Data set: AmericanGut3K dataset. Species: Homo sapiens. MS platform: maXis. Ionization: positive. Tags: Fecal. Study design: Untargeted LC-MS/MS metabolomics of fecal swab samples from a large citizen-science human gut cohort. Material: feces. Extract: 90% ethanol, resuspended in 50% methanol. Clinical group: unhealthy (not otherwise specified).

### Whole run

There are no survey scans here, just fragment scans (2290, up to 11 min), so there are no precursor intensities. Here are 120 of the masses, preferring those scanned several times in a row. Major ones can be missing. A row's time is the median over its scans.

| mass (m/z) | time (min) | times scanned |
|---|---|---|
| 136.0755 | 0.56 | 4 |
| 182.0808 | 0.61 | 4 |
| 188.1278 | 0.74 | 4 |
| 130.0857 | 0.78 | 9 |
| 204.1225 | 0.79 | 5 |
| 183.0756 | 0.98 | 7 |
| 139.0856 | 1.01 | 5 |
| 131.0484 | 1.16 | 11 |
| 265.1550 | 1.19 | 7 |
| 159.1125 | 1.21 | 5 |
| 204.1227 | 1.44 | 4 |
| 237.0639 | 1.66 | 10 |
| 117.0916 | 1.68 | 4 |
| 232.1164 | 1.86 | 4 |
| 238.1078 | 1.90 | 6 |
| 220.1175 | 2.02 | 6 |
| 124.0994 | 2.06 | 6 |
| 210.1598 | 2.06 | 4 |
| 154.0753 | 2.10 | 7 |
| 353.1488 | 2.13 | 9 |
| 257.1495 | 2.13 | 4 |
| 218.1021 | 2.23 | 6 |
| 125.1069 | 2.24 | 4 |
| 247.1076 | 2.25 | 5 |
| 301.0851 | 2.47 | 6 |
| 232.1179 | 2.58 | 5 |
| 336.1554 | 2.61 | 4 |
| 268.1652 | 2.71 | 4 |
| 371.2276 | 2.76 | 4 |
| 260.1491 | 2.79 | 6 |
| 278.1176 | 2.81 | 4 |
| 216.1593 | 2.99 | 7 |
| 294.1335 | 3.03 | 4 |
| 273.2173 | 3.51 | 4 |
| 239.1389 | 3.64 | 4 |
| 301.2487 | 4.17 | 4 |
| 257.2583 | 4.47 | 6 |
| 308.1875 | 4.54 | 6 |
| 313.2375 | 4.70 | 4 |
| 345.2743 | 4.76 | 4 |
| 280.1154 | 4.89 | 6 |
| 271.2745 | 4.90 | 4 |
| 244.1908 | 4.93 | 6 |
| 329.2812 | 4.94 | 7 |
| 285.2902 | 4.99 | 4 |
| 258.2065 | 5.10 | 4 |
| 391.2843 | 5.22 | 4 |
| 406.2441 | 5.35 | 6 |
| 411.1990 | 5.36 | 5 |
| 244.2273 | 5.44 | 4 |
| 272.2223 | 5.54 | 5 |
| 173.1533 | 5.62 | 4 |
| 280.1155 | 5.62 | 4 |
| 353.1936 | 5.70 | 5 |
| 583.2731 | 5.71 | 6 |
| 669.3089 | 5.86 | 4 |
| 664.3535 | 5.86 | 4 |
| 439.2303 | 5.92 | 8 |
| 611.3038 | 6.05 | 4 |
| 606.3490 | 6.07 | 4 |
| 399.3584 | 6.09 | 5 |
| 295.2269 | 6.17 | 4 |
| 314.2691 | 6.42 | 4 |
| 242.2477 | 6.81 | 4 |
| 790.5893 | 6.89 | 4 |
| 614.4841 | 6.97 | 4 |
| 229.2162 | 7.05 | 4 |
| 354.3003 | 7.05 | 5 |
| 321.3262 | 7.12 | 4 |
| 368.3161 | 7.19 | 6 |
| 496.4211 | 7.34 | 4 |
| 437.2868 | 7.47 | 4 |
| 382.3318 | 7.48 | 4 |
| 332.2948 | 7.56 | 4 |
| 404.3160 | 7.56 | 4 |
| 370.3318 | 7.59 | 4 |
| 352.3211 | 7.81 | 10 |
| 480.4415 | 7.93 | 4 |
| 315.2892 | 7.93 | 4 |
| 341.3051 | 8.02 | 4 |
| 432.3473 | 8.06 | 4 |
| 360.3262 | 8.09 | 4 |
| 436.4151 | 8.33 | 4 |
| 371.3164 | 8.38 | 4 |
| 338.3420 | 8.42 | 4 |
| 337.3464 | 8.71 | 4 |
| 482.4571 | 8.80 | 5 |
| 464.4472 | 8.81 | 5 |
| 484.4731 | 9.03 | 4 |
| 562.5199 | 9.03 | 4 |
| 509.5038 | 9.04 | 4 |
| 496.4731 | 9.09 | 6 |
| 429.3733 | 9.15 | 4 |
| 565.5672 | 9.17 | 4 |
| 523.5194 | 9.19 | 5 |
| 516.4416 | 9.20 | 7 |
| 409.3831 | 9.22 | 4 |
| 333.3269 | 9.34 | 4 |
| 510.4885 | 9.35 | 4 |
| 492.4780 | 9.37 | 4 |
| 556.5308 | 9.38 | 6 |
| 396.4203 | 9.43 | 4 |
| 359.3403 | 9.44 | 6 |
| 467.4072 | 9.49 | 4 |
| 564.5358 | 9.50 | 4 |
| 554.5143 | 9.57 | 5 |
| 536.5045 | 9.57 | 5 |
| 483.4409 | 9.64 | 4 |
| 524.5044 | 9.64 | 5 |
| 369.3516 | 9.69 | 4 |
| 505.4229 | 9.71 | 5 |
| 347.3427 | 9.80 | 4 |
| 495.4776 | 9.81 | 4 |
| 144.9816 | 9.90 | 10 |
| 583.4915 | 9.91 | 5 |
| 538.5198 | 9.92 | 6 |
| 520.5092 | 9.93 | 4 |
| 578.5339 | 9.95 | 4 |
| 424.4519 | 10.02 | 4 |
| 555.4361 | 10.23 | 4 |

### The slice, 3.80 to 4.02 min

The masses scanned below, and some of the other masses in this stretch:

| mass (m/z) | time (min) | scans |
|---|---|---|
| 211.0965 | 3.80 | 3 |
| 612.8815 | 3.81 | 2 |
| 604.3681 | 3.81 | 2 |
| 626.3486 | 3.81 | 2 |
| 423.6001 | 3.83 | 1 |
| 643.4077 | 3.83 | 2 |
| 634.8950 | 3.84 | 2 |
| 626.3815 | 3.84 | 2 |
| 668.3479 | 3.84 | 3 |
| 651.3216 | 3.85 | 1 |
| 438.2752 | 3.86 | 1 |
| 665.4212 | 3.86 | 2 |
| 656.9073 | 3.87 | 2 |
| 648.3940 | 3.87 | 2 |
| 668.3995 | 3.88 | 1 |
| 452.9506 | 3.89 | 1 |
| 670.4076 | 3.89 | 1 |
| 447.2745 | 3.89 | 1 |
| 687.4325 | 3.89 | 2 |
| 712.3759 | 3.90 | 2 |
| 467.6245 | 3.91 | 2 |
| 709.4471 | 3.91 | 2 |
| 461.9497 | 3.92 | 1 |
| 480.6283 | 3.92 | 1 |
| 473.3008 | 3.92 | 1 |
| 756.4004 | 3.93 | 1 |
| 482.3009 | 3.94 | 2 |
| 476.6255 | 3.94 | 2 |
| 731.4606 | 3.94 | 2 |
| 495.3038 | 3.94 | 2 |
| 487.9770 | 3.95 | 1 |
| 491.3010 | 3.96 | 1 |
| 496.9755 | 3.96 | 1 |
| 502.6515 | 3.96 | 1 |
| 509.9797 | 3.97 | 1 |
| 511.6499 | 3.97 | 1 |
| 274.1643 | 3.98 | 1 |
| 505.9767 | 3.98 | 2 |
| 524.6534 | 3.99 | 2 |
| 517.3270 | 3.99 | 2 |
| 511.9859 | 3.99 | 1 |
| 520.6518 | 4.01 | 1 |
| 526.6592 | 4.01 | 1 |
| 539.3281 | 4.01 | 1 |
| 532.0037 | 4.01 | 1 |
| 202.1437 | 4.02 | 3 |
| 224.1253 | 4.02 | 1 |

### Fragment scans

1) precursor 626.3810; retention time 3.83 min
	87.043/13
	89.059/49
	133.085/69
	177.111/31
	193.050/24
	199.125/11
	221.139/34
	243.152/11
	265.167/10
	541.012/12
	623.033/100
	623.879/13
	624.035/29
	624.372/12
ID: Low-mass fragments fit 133.085 C6H13O3+, 89.059 C4H9O2+. Commonly read as 133.085 (polyethylene glycol unit), 89.059 (polyethylene glycol unit), though other structures fit.

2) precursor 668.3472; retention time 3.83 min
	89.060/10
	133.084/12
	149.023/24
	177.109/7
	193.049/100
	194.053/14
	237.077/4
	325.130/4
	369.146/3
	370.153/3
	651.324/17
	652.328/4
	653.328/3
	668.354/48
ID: Ion C30H54NO15+, likely [M+NH4]+ of C30H50O15; structure open. This scan alone may not settle the call. Estimated probability 0.90.
Fragment ions: m/z 668.354 precursor; m/z 193.049 C10H9O4+; m/z 149.023 C8H5O3+; m/z 89.060 C4H9O2+

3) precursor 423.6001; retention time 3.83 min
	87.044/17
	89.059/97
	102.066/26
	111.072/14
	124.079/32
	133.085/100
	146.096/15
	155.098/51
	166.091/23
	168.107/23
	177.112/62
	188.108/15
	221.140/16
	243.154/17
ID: Low-mass fragments fit 146.096 C10H12N+, 133.085 C6H13O3+, 102.066 C3H8N3O+, 89.059 C4H9O2+, 87.044 C4H7O2+. Commonly read as 133.085 (polyethylene glycol unit), 89.059 (polyethylene glycol unit), though other structures fit.

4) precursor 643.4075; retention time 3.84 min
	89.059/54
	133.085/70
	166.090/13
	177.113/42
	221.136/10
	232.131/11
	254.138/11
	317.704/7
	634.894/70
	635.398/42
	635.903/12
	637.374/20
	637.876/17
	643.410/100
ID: Low-mass fragments fit 133.085 C6H13O3+, 89.059 C4H9O2+. Commonly read as 133.085 (polyethylene glycol unit), 89.059 (polyethylene glycol unit), though other structures fit.

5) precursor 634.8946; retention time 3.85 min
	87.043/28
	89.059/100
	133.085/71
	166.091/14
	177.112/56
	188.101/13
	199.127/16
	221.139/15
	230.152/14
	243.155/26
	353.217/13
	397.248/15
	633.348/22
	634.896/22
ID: Low-mass fragments fit 89.059 C4H9O2+. Commonly read as 89.059 (polyethylene glycol unit), though other structures fit.

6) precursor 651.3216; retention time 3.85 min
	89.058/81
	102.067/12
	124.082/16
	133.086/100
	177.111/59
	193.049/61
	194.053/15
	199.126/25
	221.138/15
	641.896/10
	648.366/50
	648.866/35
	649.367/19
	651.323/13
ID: Appears at about the same time as scan 2, and the two masses fit one molecule, C30H50O15, as [M+NH4]+ there and [M+H]+ here. The ion is then C30H51O15+.
Fragment ions: m/z 651.323 precursor; m/z 221.138 C10H21O5+; m/z 193.049 C10H9O4+; m/z 177.111 C8H17O4+; m/z 133.086 C6H13O3+; m/z 89.058 C4H9O2+

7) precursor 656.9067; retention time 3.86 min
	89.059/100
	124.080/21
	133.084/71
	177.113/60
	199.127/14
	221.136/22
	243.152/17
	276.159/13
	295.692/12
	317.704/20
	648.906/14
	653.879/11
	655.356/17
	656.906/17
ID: Low-mass fragments fit 89.059 C4H9O2+. Commonly read as 89.059 (polyethylene glycol unit), though other structures fit.

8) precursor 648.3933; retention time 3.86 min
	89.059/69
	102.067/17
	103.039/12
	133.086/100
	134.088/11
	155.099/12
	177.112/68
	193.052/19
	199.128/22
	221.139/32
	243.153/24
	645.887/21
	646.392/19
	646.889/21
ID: Tentative composition C32H58NO12+. This scan alone may not settle the call. Estimated probability 0.80.
Fragment ions: m/z 193.052 C13H7NO+•; m/z 177.112 C8H17O4+; m/z 133.086 C6H13O3+; m/z 103.039 C4H7O3+; m/z 89.059 C4H9O2+

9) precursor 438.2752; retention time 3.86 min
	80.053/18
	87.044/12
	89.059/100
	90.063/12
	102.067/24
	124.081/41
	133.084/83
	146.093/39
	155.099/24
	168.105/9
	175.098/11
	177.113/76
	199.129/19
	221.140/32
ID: Low-mass fragments fit 89.059 C4H9O2+, 87.044 C4H7O2+. Commonly read as 89.059 (polyethylene glycol unit), though other structures fit.

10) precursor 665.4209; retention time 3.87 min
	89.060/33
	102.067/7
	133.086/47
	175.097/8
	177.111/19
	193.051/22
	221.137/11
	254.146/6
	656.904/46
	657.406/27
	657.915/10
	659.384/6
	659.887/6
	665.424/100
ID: Tentative composition C32H66KO11+. This scan alone may not settle the call.

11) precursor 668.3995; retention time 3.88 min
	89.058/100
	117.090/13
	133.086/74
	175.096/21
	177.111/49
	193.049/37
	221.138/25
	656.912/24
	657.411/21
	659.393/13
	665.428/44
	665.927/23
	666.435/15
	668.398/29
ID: Low-mass fragments fit 133.086 C6H13O3+. Commonly read as 133.086 (polyethylene glycol unit), though other structures fit.

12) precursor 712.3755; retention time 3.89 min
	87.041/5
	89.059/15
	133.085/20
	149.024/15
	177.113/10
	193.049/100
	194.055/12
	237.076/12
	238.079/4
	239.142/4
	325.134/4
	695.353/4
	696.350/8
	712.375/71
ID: Tentative composition C32H58NO16+. This scan alone may not settle the call. Estimated probability 0.72.
Fragment ions: m/z 712.375 precursor; m/z 193.049 C10H9O4+; m/z 133.085 C6H13O3+; m/z 89.059 C4H9O2+

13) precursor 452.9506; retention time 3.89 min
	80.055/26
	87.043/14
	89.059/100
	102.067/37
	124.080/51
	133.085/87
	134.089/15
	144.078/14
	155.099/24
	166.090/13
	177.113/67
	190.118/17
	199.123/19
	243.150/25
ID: Low-mass fragments fit 89.059 C4H9O2+. Commonly read as 89.059 (polyethylene glycol unit), though other structures fit.

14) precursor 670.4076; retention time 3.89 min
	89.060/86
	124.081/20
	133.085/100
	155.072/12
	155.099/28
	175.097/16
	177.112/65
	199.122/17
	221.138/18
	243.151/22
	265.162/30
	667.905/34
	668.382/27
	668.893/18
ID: Low-mass fragments fit 133.085 C6H13O3+, 89.060 C4H9O2+. Commonly read as 133.085 (polyethylene glycol unit), 89.060 (polyethylene glycol unit), though other structures fit.

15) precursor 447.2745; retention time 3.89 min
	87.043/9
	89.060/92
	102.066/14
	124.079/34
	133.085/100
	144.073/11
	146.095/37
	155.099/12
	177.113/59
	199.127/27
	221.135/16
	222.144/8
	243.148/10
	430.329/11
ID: Low-mass fragments fit 102.066 C3H8N3O+, 89.060 C4H9O2+, 87.043 C4H7O2+. Commonly read as 89.060 (polyethylene glycol unit), though other structures fit.

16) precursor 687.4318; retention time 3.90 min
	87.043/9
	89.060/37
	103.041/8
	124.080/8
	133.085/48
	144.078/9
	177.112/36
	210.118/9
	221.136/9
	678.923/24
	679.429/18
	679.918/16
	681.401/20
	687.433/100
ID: Low-mass fragments fit 89.060 C4H9O2+, 87.043 C4H7O2+. Commonly read as 89.060 (polyethylene glycol unit), though other structures fit.

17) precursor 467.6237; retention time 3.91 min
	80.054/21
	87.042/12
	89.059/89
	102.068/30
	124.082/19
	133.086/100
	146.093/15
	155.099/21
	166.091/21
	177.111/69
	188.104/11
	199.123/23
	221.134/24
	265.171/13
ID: Low-mass fragments fit 89.059 C4H9O2+. Commonly read as 89.059 (polyethylene glycol unit), though other structures fit.

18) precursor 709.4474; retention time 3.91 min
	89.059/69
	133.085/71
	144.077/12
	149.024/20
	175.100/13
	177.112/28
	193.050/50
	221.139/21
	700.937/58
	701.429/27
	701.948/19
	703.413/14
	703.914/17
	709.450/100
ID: Tentative composition C34H65N2O13+. This ion alone may not settle the call.

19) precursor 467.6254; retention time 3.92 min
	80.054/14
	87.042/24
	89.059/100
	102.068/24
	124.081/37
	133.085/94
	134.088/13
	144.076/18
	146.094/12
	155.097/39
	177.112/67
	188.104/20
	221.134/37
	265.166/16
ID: Low-mass fragments fit 144.076 C5H10N3O2+, 89.059 C4H9O2+. Commonly read as 89.059 (polyethylene glycol unit), though other structures fit.

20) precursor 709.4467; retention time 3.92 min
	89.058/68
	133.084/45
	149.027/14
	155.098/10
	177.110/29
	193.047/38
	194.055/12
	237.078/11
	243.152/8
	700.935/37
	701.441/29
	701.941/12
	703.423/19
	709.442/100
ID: Tentative composition C34H65N2O13+. This ion alone may not settle the call.

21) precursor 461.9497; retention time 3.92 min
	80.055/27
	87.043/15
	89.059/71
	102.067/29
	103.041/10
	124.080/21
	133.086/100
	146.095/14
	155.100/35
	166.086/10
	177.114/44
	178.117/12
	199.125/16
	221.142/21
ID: Low-mass fragments fit 133.086 C6H13O3+, 89.059 C4H9O2+. Commonly read as 133.086 (polyethylene glycol unit), 89.059 (polyethylene glycol unit), though other structures fit.

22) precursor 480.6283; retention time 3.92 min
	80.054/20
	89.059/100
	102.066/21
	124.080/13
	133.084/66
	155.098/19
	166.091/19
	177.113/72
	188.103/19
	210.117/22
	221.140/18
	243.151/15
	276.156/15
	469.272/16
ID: Low-mass fragments fit 89.059 C4H9O2+. Commonly read as 89.059 (polyethylene glycol unit), though other structures fit.

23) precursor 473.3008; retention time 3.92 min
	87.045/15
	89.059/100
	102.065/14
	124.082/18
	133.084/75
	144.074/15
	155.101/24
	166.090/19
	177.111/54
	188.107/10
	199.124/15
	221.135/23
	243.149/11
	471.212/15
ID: Tentative composition C27H41N2O5+. This ion alone may not settle the call.

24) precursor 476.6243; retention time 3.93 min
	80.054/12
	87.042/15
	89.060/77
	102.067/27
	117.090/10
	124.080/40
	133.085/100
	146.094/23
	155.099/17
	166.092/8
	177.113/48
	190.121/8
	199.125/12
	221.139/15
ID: Low-mass fragments fit 133.085 C6H13O3+, 89.060 C4H9O2+. Commonly read as 133.085 (polyethylene glycol unit), 89.060 (polyethylene glycol unit), though other structures fit.

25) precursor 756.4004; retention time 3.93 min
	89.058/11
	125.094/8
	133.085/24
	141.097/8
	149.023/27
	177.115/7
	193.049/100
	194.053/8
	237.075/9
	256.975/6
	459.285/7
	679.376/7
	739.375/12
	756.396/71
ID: Tentative composition C34H62NO17+. This scan alone may not settle the call. Estimated probability 0.69.
Fragment ions: m/z 756.396 precursor; m/z 237.075 C12H13O5+; m/z 193.049 C10H9O4+; m/z 149.023 C8H5O3+; m/z 133.085 C6H13O3+

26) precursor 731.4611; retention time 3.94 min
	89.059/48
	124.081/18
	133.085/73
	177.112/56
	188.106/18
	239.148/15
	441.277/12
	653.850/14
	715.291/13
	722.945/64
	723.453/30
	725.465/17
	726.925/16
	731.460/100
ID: Low-mass fragments fit 133.085 C6H13O3+, 89.059 C4H9O2+. Commonly read as 133.085 (polyethylene glycol unit), 89.059 (polyethylene glycol unit), though other structures fit.

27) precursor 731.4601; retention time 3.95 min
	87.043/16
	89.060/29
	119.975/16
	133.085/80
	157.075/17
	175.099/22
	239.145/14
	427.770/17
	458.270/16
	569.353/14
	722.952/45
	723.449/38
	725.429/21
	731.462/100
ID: Low-mass fragments fit 157.075 C10H9N2+, 133.085 C6H13O3+, 87.043 C4H7O2+. Commonly read as 133.085 (polyethylene glycol unit), though other structures fit.

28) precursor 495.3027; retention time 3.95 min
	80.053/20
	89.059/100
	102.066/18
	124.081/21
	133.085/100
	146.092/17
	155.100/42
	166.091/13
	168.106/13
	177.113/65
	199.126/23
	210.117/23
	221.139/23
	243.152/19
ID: Low-mass fragments fit 146.092 C5H12N3O2+, 133.085 C6H13O3+, 89.059 C4H9O2+. Commonly read as 133.085 (polyethylene glycol unit), 89.059 (polyethylene glycol unit), though other structures fit.

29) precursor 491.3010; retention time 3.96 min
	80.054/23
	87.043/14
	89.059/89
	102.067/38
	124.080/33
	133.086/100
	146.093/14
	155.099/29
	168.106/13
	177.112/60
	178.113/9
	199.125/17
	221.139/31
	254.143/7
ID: Tentative composition C28H43O7+. This scan alone may not settle the call. Estimated probability 0.74.
Fragment ions: m/z 87.043 C4H7O2+

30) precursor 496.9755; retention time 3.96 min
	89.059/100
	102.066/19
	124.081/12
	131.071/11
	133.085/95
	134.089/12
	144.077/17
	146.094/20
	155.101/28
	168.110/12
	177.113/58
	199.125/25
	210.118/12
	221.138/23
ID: Low-mass fragments fit 133.085 C6H13O3+, 102.066 C3H8N3O+. Commonly read as 133.085 (polyethylene glycol unit), though other structures fit.

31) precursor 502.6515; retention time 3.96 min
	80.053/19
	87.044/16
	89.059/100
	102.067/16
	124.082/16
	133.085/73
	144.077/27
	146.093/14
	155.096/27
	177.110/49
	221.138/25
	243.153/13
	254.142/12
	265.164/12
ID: Low-mass fragments fit 89.059 C4H9O2+, 87.044 C4H7O2+. Commonly read as 89.059 (polyethylene glycol unit), though other structures fit.

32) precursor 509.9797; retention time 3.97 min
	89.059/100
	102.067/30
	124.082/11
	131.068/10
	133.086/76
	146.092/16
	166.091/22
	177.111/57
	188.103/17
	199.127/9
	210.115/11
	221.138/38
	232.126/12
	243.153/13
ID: Low-mass fragments fit 146.092 C5H12N3O2+, 133.086 C6H13O3+, 89.059 C4H9O2+. Commonly read as 133.086 (polyethylene glycol unit), 89.059 (polyethylene glycol unit), though other structures fit.

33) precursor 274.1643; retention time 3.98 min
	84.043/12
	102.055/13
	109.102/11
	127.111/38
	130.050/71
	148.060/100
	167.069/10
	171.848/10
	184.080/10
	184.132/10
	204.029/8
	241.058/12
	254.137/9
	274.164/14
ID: Ion C13H24NO5+, likely [M+H]+ of C13H23NO5; structure open. Estimated probability 0.94.
Chance of each structure for C13H23NO5 [M+H]+: Glu-C8:0, CCCCCCCC(=O)NC(CCC(=O)O)C(=O)O, p=22%; 2-(4-methylheptanoylamino)pentanedioic acid, CCCC(C)CCC(=O)NC(CCC(=O)O)C(=O)O, p=12%; 2-methyl-3-(octanoylamino)butanedioic acid, CCCCCCCC(=O)NC(C(=O)O)C(C)C(=O)O, p=12%; something else, p=54%
Fragment ions: m/z 274.164 precursor; m/z 184.132 C10H18NO2+ loss of C3H6O3; m/z 148.060 C5H10NO4+ loss of C8H14O; m/z 130.050 C5H8NO3+ loss of C8H16O2; m/z 127.111 C8H15O+ loss of C5H9NO4; m/z 109.102 C8H13+ loss of C5H11NO5; m/z 102.055 C4H8NO2+ loss of C9H16O3

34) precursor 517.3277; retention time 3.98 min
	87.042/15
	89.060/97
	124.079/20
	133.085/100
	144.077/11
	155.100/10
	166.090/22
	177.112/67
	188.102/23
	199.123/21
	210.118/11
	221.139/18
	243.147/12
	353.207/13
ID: Low-mass fragments fit 133.085 C6H13O3+, 89.060 C4H9O2+. Commonly read as 133.085 (polyethylene glycol unit), 89.060 (polyethylene glycol unit), though other structures fit.

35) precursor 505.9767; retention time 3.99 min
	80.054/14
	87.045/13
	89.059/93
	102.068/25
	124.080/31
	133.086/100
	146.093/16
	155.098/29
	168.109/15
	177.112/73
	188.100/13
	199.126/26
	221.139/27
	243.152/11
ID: Low-mass fragments fit 133.086 C6H13O3+, 89.059 C4H9O2+. Commonly read as 133.086 (polyethylene glycol unit), 89.059 (polyethylene glycol unit), though other structures fit.

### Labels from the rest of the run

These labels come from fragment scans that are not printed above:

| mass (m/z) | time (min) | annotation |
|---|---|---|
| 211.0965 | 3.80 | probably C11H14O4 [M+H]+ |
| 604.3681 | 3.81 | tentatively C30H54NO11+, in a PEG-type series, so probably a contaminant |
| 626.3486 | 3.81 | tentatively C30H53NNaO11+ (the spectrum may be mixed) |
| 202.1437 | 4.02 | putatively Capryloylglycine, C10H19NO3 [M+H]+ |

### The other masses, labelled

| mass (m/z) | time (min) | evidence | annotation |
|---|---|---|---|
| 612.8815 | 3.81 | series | probably an ethoxylated polymer, one of a series 44.026 Da apart in neutral mass |
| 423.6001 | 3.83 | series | probably an ethoxylated polymer, one of a series 44.026 Da apart in neutral mass |
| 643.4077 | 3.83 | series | probably an ethoxylated polymer, one of a series 44.026 Da apart in neutral mass |
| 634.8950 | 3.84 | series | probably an ethoxylated polymer, one of a series 44.026 Da apart in neutral mass |
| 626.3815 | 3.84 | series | probably an ethoxylated polymer, one of a series 44.026 Da apart in neutral mass |
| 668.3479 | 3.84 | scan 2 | probably C30H50O15 [M+NH4]+ |
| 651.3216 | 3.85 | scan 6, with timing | probably [M+H]+ of the molecule that gives 668.3479 (C30H50O15) |
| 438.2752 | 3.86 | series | probably an ethoxylated polymer, one of a series 44.026 Da apart in neutral mass |
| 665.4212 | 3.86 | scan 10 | tentatively C32H66KO11+, in a PEG-type series, so probably a contaminant |
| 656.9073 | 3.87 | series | probably an ethoxylated polymer, one of a series 44.026 Da apart in neutral mass |
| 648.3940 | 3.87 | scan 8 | tentatively C32H58NO12+, in a PEG-type series, so probably a contaminant |
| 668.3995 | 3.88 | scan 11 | unassigned |
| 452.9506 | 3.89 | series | probably an ethoxylated polymer, one of a series 44.026 Da apart in neutral mass |
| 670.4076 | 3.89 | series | probably an ethoxylated polymer, one of a series 44.026 Da apart in neutral mass |
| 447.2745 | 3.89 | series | probably an ethoxylated polymer, one of a series 44.026 Da apart in neutral mass |
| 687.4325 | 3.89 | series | probably an ethoxylated polymer, one of a series 44.026 Da apart in neutral mass |
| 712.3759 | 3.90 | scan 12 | tentatively C32H58NO16+ |
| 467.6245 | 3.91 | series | probably an ethoxylated polymer, one of a series 44.026 Da apart in neutral mass |
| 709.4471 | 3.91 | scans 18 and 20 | tentatively C34H65N2O13+ |
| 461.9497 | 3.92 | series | probably an ethoxylated polymer, one of a series 44.026 Da apart in neutral mass |
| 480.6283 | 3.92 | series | probably an ethoxylated polymer, one of a series 44.026 Da apart in neutral mass |
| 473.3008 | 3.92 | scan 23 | tentatively C27H41N2O5+ |
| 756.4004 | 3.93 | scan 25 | tentatively C34H62NO17+ |
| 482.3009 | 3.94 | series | probably an ethoxylated polymer, one of a series 44.026 Da apart in neutral mass |
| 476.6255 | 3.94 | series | probably an ethoxylated polymer, one of a series 44.026 Da apart in neutral mass |
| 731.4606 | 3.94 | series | probably an ethoxylated polymer, one of a series 44.026 Da apart in neutral mass |
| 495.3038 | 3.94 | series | probably an ethoxylated polymer, one of a series 44.026 Da apart in neutral mass |
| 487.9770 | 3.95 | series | probably an ethoxylated polymer, one of a series 44.026 Da apart in neutral mass |
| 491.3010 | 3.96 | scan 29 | tentatively C28H43O7+, in a PEG-type series, so probably a contaminant |
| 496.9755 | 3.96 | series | probably an ethoxylated polymer, one of a series 44.026 Da apart in neutral mass |
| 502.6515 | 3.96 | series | probably an ethoxylated polymer, one of a series 44.026 Da apart in neutral mass |
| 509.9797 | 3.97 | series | probably an ethoxylated polymer, one of a series 44.026 Da apart in neutral mass |
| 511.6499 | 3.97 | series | probably an ethoxylated polymer, one of a series 44.026 Da apart in neutral mass |
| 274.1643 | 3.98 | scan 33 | probably C13H23NO5 [M+H]+ |
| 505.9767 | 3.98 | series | probably an ethoxylated polymer, one of a series 44.026 Da apart in neutral mass |
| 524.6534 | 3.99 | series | probably an ethoxylated polymer, one of a series 44.026 Da apart in neutral mass |
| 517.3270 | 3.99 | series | probably an ethoxylated polymer, one of a series 44.026 Da apart in neutral mass |
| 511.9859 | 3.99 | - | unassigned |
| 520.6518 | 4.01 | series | probably an ethoxylated polymer, one of a series 44.026 Da apart in neutral mass |
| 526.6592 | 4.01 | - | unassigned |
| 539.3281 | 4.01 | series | probably an ethoxylated polymer, one of a series 44.026 Da apart in neutral mass |
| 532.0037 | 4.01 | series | probably an ethoxylated polymer, one of a series 44.026 Da apart in neutral mass |
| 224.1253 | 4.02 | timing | probably [M+Na]+ of the molecule that gives 202.1437 (putatively Capryloylglycine) |

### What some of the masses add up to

- At 3.84 min, 2 masses probably come from one molecule, C30H50O15: 668.3479 [M+NH4]+ and 651.3216 [M+H]+.
- At 4.02 min, 2 masses probably come from one molecule, putatively Capryloylglycine (C10H19NO3): 202.1437 [M+H]+ and 224.1253 [M+Na]+.